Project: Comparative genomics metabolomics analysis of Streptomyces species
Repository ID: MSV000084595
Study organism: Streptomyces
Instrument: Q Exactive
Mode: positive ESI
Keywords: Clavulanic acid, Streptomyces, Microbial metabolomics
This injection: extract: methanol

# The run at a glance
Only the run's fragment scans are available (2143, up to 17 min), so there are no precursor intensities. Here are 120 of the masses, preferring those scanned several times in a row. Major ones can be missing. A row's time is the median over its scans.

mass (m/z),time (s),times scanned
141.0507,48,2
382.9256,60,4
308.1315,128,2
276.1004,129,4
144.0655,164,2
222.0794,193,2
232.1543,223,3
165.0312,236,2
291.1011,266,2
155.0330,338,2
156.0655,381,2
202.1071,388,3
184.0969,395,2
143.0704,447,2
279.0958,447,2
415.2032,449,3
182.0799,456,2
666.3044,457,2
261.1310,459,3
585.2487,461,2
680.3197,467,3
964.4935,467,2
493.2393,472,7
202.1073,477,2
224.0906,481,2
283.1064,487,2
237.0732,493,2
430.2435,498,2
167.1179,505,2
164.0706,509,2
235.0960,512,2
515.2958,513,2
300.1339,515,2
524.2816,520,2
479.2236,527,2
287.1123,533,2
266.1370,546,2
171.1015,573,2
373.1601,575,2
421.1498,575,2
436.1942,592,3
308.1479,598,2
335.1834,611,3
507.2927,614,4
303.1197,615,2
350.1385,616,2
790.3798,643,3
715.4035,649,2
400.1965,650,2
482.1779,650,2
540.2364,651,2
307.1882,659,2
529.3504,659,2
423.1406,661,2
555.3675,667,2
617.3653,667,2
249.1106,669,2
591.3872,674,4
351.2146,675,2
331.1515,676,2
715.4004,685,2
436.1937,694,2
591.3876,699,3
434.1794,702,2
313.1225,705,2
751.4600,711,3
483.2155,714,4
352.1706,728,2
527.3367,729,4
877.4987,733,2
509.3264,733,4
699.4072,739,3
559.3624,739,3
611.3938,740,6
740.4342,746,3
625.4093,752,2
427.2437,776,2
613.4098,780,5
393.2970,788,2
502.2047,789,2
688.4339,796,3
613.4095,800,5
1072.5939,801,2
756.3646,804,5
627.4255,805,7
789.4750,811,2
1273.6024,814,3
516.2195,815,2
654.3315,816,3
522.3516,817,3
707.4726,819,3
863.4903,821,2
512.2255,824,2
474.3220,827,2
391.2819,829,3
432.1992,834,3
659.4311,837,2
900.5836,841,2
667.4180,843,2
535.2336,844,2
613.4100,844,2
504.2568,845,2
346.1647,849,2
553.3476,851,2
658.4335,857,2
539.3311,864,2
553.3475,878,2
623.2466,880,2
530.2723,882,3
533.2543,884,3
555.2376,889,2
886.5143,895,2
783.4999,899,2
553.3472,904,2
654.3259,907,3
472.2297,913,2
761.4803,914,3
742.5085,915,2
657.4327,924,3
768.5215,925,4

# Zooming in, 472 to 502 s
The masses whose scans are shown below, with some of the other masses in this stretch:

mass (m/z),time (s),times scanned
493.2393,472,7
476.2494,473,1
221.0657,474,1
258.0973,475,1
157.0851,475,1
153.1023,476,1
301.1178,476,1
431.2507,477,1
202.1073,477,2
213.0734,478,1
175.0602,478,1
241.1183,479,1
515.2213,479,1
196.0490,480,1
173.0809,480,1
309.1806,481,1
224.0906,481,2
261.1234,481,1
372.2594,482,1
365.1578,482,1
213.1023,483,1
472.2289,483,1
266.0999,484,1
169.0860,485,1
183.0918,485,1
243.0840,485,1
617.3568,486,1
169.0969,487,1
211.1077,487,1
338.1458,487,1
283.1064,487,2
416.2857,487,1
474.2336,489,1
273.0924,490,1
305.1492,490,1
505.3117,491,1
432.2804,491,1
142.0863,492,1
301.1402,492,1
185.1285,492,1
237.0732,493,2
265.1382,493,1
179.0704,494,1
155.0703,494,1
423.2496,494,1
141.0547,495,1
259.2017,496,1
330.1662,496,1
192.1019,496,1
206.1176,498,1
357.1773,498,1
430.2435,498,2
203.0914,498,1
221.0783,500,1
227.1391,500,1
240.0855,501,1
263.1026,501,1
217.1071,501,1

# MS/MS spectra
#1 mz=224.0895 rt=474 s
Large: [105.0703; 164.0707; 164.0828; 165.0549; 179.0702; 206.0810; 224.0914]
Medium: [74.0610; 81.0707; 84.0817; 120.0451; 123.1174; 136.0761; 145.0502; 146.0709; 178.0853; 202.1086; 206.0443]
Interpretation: Best ion formula, uncertain: C9H15NNaO4+. (p = 0.60).
Fragment ions:
- 224.0914 precursor
- 178.0853 C8H13NNaO2+
- 165.0549 C9H9O3+
- 164.0707 C9H10NO2+
- 145.0502 C6H9O4+
- 136.0761 C8H10NO+
- 120.0451 C7H6NO+
- 105.0703 C8H9+
- 84.0817 C5H10N+
- 81.0707 C6H9+
- 74.0610 C3H8NO+

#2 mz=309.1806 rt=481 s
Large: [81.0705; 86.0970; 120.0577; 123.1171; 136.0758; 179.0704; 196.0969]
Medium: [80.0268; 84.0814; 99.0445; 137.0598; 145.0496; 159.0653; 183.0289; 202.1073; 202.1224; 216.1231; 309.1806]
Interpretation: Ion C16H25N2O4+, likely [M+H]+ of C16H24N2O4; structure open. (p = 0.91). Likely class: Carboxylic acids and derivatives.
Fragment ions:
- 309.1806 precursor
- 216.1231 C10H18NO4+
- 202.1224 C13H16NO+
- 202.1073 C9H16NO4+
- 196.0969 C10H14NO3+
- 179.0704 C10H11O3+
- 159.0653 C7H11O4+
- 145.0496 C6H9O4+
- 137.0598 C8H9O2+
- 136.0758 C8H10NO+
- 123.1171 C9H15+
- 120.0577 C8H8O+•
- 99.0445 C5H7O2+
- 86.0970 C5H12N+
- 84.0814 C5H10N+
- 81.0705 C6H9+
- 80.0268 C5H4O+•

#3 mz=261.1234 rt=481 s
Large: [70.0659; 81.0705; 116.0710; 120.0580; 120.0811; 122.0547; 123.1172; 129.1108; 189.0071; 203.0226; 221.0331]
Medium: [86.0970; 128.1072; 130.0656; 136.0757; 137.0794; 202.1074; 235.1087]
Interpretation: Ion C14H17N2O3+, likely [M+H]+ of C14H16N2O3; structure open. (p = 0.75).
Fragment ions:
- 235.1087 C12H15N2O3+
- 136.0757 C8H10NO+
- 130.0656 C9H8N+
- 120.0811 C8H10N+
- 120.0580 C8H8O+•
- 116.0710 C5H10NO2+
- 86.0970 C5H12N+
- 81.0705 C6H9+
- 70.0659 C4H8N+
Possible structures for C14H16N2O3 [M+H]+ (probability):
- cyclo(tyrosyl-prolyl), O=C1NC(Cc2ccc(O)cc2)C(=O)N2CCCC12 (0.16)
- none of these (0.84)

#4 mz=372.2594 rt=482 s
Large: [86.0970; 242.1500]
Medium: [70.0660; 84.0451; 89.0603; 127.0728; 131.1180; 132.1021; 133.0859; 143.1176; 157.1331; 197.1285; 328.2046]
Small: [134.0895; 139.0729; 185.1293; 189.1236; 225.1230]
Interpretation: Small ions: 132.1021 C6H14NO2+, 131.1180 C6H15N2O+, 89.0603 C4H9O2+, 86.0970 C5H12N+, 84.0451 C4H6NO+. Formula: undetermined. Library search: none.

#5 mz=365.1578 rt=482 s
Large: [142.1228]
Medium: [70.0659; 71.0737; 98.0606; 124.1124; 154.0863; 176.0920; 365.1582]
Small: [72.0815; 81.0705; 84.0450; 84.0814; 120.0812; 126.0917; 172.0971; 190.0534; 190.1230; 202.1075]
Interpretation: Small ions: 154.0863 C8H12NO2+, 142.1228 C8H16NO+, 124.1124 C8H14N+, 98.0606 C5H8NO+, 70.0659 C4H8N+. Formula: undetermined. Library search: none.

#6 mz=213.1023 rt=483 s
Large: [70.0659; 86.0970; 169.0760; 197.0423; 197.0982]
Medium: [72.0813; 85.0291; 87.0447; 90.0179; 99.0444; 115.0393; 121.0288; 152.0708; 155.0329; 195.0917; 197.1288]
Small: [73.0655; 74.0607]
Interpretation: Ion C13H13N2O+, likely [M+H]+ of C13H12N2O; structure open.

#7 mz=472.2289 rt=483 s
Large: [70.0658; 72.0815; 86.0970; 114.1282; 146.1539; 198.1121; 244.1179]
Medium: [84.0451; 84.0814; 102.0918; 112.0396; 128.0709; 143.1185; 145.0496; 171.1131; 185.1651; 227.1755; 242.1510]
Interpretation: Small ions: 171.1131 C8H15N2O2+, 146.1539 C8H20NO+, 143.1185 C7H15N2O+, 128.0709 C6H10NO2+, 114.1282 C7H16N+, 112.0396 C5H6NO2+, 102.0918 C5H12NO+, 86.0970 C5H12N+, 84.0814 C5H10N+, 84.0451 C4H6NO+, 72.0815 C4H10N+, 70.0658 C4H8N+. Formula: undetermined. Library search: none.

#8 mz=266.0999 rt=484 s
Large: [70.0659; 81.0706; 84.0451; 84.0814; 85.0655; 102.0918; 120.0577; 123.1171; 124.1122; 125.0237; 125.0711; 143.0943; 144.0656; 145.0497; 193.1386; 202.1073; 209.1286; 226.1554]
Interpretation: Small ions: 144.0656 C6H10NO3+, 125.0711 C6H9N2O+, 125.0237 C6H5O3+, 124.1122 C8H14N+, 102.0918 C5H12NO+, 85.0655 C5H9O+, 84.0814 C5H10N+, 84.0451 C4H6NO+, 81.0706 C6H9+, 70.0659 C4H8N+. Formula: undetermined. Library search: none.

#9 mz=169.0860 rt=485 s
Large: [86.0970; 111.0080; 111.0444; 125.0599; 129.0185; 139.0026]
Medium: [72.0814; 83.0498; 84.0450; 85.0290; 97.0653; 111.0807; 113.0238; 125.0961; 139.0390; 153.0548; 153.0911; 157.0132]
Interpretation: Precursor loses CO2 to 125.0961, C4H8 to 113.0238. Small ions: 153.0548 C8H9O3+, 139.0390 C7H7O3+, 125.0961 C8H13O+, 125.0599 C7H9O2+, 113.0238 C5H5O3+, 111.0807 C7H11O+, 111.0444 C6H7O2+, 111.0080 C5H3O3+, 97.0653 C6H9O+, 85.0290 C4H5O2+, 83.0498 C5H7O+. Formula: undetermined. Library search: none.

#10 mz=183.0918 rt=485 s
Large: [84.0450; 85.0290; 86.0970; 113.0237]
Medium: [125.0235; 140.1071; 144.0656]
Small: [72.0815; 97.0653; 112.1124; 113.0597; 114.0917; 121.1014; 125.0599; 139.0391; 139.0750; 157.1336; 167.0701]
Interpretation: Small ions: 86.0970 C5H12N+. Formula: undetermined. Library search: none.

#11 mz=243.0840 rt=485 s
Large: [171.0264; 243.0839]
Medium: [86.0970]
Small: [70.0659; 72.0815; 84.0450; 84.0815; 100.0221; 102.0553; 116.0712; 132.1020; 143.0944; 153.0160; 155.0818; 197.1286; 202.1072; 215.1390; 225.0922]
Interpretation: Small ions: 84.0450 C4H6NO+. Formula: undetermined. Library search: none.

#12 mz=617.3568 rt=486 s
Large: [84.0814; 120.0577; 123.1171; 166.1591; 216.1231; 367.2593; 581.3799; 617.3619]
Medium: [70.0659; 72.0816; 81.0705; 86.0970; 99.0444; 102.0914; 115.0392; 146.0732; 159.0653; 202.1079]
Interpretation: Precursor loses HCl to 581.3799. Small ions: 166.1591 C11H20N+, 123.1171 C9H15+, 115.0392 C5H7O3+, 102.0914 C5H12NO+, 99.0444 C5H7O2+, 86.0970 C5H12N+, 84.0814 C5H10N+, 81.0705 C6H9+, 72.0816 C4H10N+, 70.0659 C4H8N+. Formula: undetermined. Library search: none.

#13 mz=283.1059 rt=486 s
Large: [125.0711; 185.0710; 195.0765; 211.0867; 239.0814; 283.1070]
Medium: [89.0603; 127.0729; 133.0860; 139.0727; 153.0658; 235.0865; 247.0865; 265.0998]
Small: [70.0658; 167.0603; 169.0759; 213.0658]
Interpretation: Tentatively cyclo(tyrosyl-prolyl), O=C1NC(Cc2ccc(O)cc2)C(=O)N2CCCC12 or a related isomer (C14H16N2O3, [M+Na]+). Another ion of the same compound would help confirm this. (p = 0.50).
Fragment ions:
- 283.1070 precursor
- 213.0658 C12H9N2O2+
- 211.0867 C13H11N2O+
- 195.0765 C9H11N2O3+
- 185.0710 C11H9N2O+
- 169.0759 C11H9N2+
- 167.0603 C11H7N2+
- 153.0658 C7H9N2O2+
- 139.0727 C6H12NaO2+
- 125.0711 C6H9N2O+
- 70.0658 C4H8N+

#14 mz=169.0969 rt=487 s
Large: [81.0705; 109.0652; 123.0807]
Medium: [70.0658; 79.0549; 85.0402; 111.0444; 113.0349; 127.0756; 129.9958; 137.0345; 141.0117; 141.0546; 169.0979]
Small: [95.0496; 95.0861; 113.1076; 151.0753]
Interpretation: Ion C8H13N2O2+, likely [M+H]+ of C8H12N2O2; structure open. (p = 0.76).
Fragment ions:
- 169.0979 precursor
- 127.0756 C7H11O2+
- 113.1076 C6H13N2+
- 113.0349 C4H5N2O2+
- 111.0444 C6H7O2+
- 109.0652 C7H9O+
- 95.0861 C7H11+
- 85.0402 C3H5N2O+
- 81.0705 C6H9+
- 79.0549 C6H7+
- 70.0658 C4H8N+

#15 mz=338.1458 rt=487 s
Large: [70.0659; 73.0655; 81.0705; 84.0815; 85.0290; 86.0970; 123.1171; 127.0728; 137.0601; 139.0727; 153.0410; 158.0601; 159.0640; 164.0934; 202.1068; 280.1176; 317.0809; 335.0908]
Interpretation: Ion C14H20N5O5+, likely [M+H]+ of C14H19N5O5; structure open. A better scan would help confirm this. (p = 0.74).
Fragment ions:
- 164.0934 C7H10N5+
- 158.0601 C10H8NO+
- 153.0410 C5H5N4O2+
- 137.0601 C8H9O2+
- 123.1171 C9H15+
- 86.0970 C5H12N+
- 85.0290 C4H5O2+
- 84.0815 C5H10N+
- 81.0705 C6H9+
- 73.0655 C4H9O+
- 70.0659 C4H8N+

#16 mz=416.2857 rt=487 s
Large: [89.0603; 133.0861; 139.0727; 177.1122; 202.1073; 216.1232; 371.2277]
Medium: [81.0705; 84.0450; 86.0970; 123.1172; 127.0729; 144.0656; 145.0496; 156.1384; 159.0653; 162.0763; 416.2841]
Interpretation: Best ion formula, uncertain: C18H42NO9+. (p = 0.82). Likely class: Organooxygen compounds. A better scan would help confirm this.
Fragment ions:
- 416.2841 precursor
- 371.2277 C16H35O9+
- 216.1232 C10H18NO4+
- 202.1073 C9H16NO4+
- 177.1122 C8H17O4+
- 162.0763 C6H12NO4+
- 159.0653 C7H11O4+
- 156.1384 C9H18NO+
- 145.0496 C6H9O4+
- 133.0861 C6H13O3+
- 123.1172 C9H15+
- 89.0603 C4H9O2+
- 81.0705 C6H9+

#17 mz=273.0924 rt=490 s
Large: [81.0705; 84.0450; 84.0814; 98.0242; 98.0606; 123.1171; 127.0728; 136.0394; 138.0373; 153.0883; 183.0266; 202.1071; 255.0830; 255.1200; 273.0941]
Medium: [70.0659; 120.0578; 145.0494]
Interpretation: Precursor loses H2O to 255.0830. Small ions: 123.1171 C9H15+, 98.0606 C5H8NO+, 98.0242 C4H4NO2+, 84.0814 C5H10N+, 84.0450 C4H6NO+, 81.0705 C6H9+, 70.0659 C4H8N+. Formula: undetermined. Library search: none.

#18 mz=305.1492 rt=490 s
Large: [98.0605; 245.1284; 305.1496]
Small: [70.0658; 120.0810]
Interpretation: Ion formula C16H21N2O4+; adduct and structure open. (p = 1.00). Likely class: Carboxylic acids and derivatives.
Fragment ions:
- 305.1496 precursor
- 245.1284 C14H17N2O2+
- 120.0810 C8H10N+
- 98.0605 C5H8NO+
- 70.0658 C4H8N+
Possible structures (probability):
- CNC(CCC(=O)O)C(=O)NC(Cc1ccccc1)C(=O)OC as [M+H-H2O]+ (0.09)
- COC(=O)C(Cc1ccccc1)NC(=O)C1CCCN1C=O as [M+H]+ (0.09)
- COC(=O)C(Cc1ccccc1)NC(=O)C1CCC(=O)N1C as [M+H]+ (in silico) (0.06)
- none of these (0.76)

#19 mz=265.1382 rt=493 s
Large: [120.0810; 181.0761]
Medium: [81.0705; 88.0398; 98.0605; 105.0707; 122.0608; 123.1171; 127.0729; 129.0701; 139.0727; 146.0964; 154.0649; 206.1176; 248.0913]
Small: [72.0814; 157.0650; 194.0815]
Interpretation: Small ions: 146.0964 C10H12N+, 129.0701 C10H9+, 123.1171 C9H15+, 122.0608 C7H8NO+, 120.0810 C8H10N+, 105.0707 C8H9+, 98.0605 C5H8NO+, 88.0398 C3H6NO2+, 81.0705 C6H9+. Formula: undetermined. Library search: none.

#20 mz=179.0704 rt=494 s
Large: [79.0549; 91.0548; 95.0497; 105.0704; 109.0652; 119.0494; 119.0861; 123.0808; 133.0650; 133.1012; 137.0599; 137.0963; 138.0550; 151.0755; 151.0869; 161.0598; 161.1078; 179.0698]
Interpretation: Ion formula C10H11O3+; adduct and structure open. (p = 1.00).
Fragment ions:
- 179.0698 precursor
- 161.0598 C10H9O2+
- 151.0755 C9H11O2+
- 137.0599 C8H9O2+
- 133.0650 C9H9O+
- 123.0808 C8H11O+
- 119.0494 C8H7O+
- 109.0652 C7H9O+
- 105.0704 C8H9+
- 95.0497 C6H7O+
- 91.0548 C7H7+
- 79.0549 C6H7+

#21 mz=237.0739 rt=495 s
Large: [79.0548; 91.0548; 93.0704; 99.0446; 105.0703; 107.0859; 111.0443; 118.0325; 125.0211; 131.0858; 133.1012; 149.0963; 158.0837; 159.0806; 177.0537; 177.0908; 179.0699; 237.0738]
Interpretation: Best ion formula, uncertain: C10H14NaO5+. Another ion of the same compound would help confirm this. (p = 0.86).
Fragment ions:
- 237.0738 precursor
- 179.0699 C10H11O3+
- 125.0211 C4H6NaO3+
- 111.0443 C6H7O2+
- 107.0859 C8H11+
- 105.0703 C8H9+
- 99.0446 C5H7O2+
- 93.0704 C7H9+
- 91.0548 C7H7+
- 79.0548 C6H7+

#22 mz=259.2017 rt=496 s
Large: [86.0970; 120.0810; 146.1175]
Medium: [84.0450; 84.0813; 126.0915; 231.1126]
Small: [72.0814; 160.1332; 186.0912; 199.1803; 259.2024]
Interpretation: Ion C13H27N2O3+, likely [M+H]+ of C13H26N2O3; structure open. (p = 0.97). Likely class: Carboxylic acids and derivatives.
Fragment ions:
- 259.2024 precursor
- 146.1175 C7H16NO2+
- 126.0915 C7H12NO+
- 120.0810 C8H10N+
- 86.0970 C5H12N+
- 84.0813 C5H10N+
- 84.0450 C4H6NO+
Possible structures for C13H26N2O3 [M+H]+ (probability):
- Leu-leu-ome, COC(=O)C(CC(C)C)NC(=O)C(N)CC(C)C (0.10)
- none of these (0.90)

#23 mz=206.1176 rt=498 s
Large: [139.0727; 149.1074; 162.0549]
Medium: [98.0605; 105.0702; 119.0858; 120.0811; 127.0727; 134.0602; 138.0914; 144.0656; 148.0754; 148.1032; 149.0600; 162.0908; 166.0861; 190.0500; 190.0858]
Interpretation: Ion formula C12H16NO2+; adduct and structure open. (p = 0.93).
Fragment ions:
- 190.0858 C11H12NO2+
- 166.0861 C9H12NO2+
- 162.0908 C10H12NO+
- 162.0549 C9H8NO2+
- 149.0600 C9H9O2+
- 148.0754 C9H10NO+
- 138.0914 C8H12NO+
- 134.0602 C8H8NO+
- 120.0811 C8H10N+
- 119.0858 C9H11+
- 105.0702 C8H9+
- 98.0605 C5H8NO+

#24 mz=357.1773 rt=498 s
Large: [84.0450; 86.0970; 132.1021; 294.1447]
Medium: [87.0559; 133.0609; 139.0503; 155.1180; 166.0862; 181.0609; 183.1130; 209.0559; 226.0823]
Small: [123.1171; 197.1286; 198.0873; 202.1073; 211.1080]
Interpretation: Ion C15H25N4O6+, likely [M+H]+ of C15H24N4O6; structure open. (p = 0.98).
Fragment ions:
- 294.1447 C14H20N3O4+
- 226.0823 C9H12N3O4+
- 209.0559 C9H9N2O4+
- 183.1130 C9H15N2O2+
- 181.0609 C8H9N2O3+
- 166.0862 C9H12NO2+
- 155.1180 C8H15N2O+
- 139.0503 C6H7N2O2+
- 133.0609 C4H9N2O3+
- 132.1021 C6H14NO2+
- 87.0559 C3H7N2O+
- 86.0970 C5H12N+
- 84.0450 C4H6NO+

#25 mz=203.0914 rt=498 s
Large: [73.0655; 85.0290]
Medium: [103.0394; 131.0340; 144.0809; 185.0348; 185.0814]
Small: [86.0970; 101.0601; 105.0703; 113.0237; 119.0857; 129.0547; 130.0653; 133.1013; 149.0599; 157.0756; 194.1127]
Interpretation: Best ion formula, uncertain: C9H15O5+. (p = 0.81).
Fragment ions:
- 185.0814 C9H13O4+
- 149.0599 C9H9O2+
- 131.0340 C5H7O4+
- 103.0394 C4H7O3+
- 85.0290 C4H5O2+
- 73.0655 C4H9O+

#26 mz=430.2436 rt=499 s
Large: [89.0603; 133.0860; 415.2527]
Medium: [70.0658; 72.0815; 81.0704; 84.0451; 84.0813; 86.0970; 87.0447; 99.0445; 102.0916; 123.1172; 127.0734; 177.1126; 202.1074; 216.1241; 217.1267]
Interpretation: Best ion formula, uncertain: C21H36NO8+. A better scan would help confirm this. (p = 0.81).
Fragment ions:
- 216.1241 C10H18NO4+
- 202.1074 C9H16NO4+
- 177.1126 C8H17O4+
- 133.0860 C6H13O3+
- 123.1172 C9H15+
- 102.0916 C5H12NO+
- 99.0445 C5H7O2+
- 89.0603 C4H9O2+
- 87.0447 C4H7O2+
- 86.0970 C5H12N+
- 84.0813 C5H10N+
- 84.0451 C4H6NO+
- 81.0704 C6H9+
- 72.0815 C4H10N+
- 70.0658 C4H8N+

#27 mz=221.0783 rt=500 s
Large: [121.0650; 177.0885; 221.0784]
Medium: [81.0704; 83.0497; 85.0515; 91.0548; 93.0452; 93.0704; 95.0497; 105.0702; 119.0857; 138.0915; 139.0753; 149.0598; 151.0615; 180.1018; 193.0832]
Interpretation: Ion formula C10H14NaO4+; adduct and structure open. Another ion of the same compound would help confirm this. (p = 0.93).
Fragment ions:
- 221.0784 precursor
- 193.0832 C9H14NaO3+
- 177.0885 C9H14NaO2+
- 149.0598 C9H9O2+
- 139.0753 C8H11O2+
- 121.0650 C8H9O+
- 119.0857 C9H11+
- 105.0702 C8H9+
- 95.0497 C6H7O+
- 93.0704 C7H9+
- 91.0548 C7H7+
- 83.0497 C5H7O+
- 81.0704 C6H9+

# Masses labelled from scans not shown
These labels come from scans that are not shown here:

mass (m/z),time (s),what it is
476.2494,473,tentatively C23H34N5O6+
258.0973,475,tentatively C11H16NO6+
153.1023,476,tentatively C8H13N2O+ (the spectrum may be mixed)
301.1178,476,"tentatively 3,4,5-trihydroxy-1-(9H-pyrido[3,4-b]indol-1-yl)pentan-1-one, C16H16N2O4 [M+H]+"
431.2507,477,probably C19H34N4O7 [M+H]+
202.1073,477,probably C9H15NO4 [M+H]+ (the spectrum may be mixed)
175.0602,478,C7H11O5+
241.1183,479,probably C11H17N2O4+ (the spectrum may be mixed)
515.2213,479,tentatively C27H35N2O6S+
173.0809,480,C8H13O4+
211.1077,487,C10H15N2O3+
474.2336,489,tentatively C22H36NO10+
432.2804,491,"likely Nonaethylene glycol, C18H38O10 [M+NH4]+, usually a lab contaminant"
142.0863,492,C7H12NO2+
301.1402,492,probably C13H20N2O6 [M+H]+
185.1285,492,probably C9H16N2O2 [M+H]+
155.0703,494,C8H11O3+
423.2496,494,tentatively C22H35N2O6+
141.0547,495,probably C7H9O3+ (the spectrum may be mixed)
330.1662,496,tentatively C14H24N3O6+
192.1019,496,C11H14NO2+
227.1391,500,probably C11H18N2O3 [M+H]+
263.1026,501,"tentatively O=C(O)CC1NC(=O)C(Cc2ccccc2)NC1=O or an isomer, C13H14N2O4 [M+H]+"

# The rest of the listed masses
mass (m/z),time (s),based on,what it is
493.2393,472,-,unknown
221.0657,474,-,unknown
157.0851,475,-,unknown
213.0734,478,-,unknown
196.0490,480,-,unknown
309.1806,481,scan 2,probably C16H24N2O4 [M+H]+
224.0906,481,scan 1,tentatively C9H15NNaO4+
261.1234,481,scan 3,probably C14H16N2O3 [M+H]+
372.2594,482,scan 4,unknown
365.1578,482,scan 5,unknown
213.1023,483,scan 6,probably C13H12N2O [M+H]+
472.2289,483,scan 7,unknown
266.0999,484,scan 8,unknown
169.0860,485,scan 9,unknown
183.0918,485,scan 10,unknown
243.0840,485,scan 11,unknown
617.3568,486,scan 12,unknown
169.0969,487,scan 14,probably C8H12N2O2 [M+H]+
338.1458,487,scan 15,probably C14H19N5O5 [M+H]+
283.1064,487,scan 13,"tentatively cyclo(tyrosyl-prolyl) or an isomer, C14H16N2O3 [M+Na]+"
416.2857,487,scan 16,tentatively C18H42NO9+
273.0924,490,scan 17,unknown
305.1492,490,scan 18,C16H21N2O4+
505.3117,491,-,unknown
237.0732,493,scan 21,tentatively C10H14NaO5+
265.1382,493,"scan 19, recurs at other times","unknown (perhaps background, or a peak's tail)"
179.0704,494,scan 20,C10H11O3+
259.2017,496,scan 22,probably C13H26N2O3 [M+H]+
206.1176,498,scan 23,C12H16NO2+
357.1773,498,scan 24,probably C15H24N4O6 [M+H]+
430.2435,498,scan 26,tentatively C21H36NO8+
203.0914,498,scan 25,tentatively C9H15O5+
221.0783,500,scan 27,probably C10H14NaO4+
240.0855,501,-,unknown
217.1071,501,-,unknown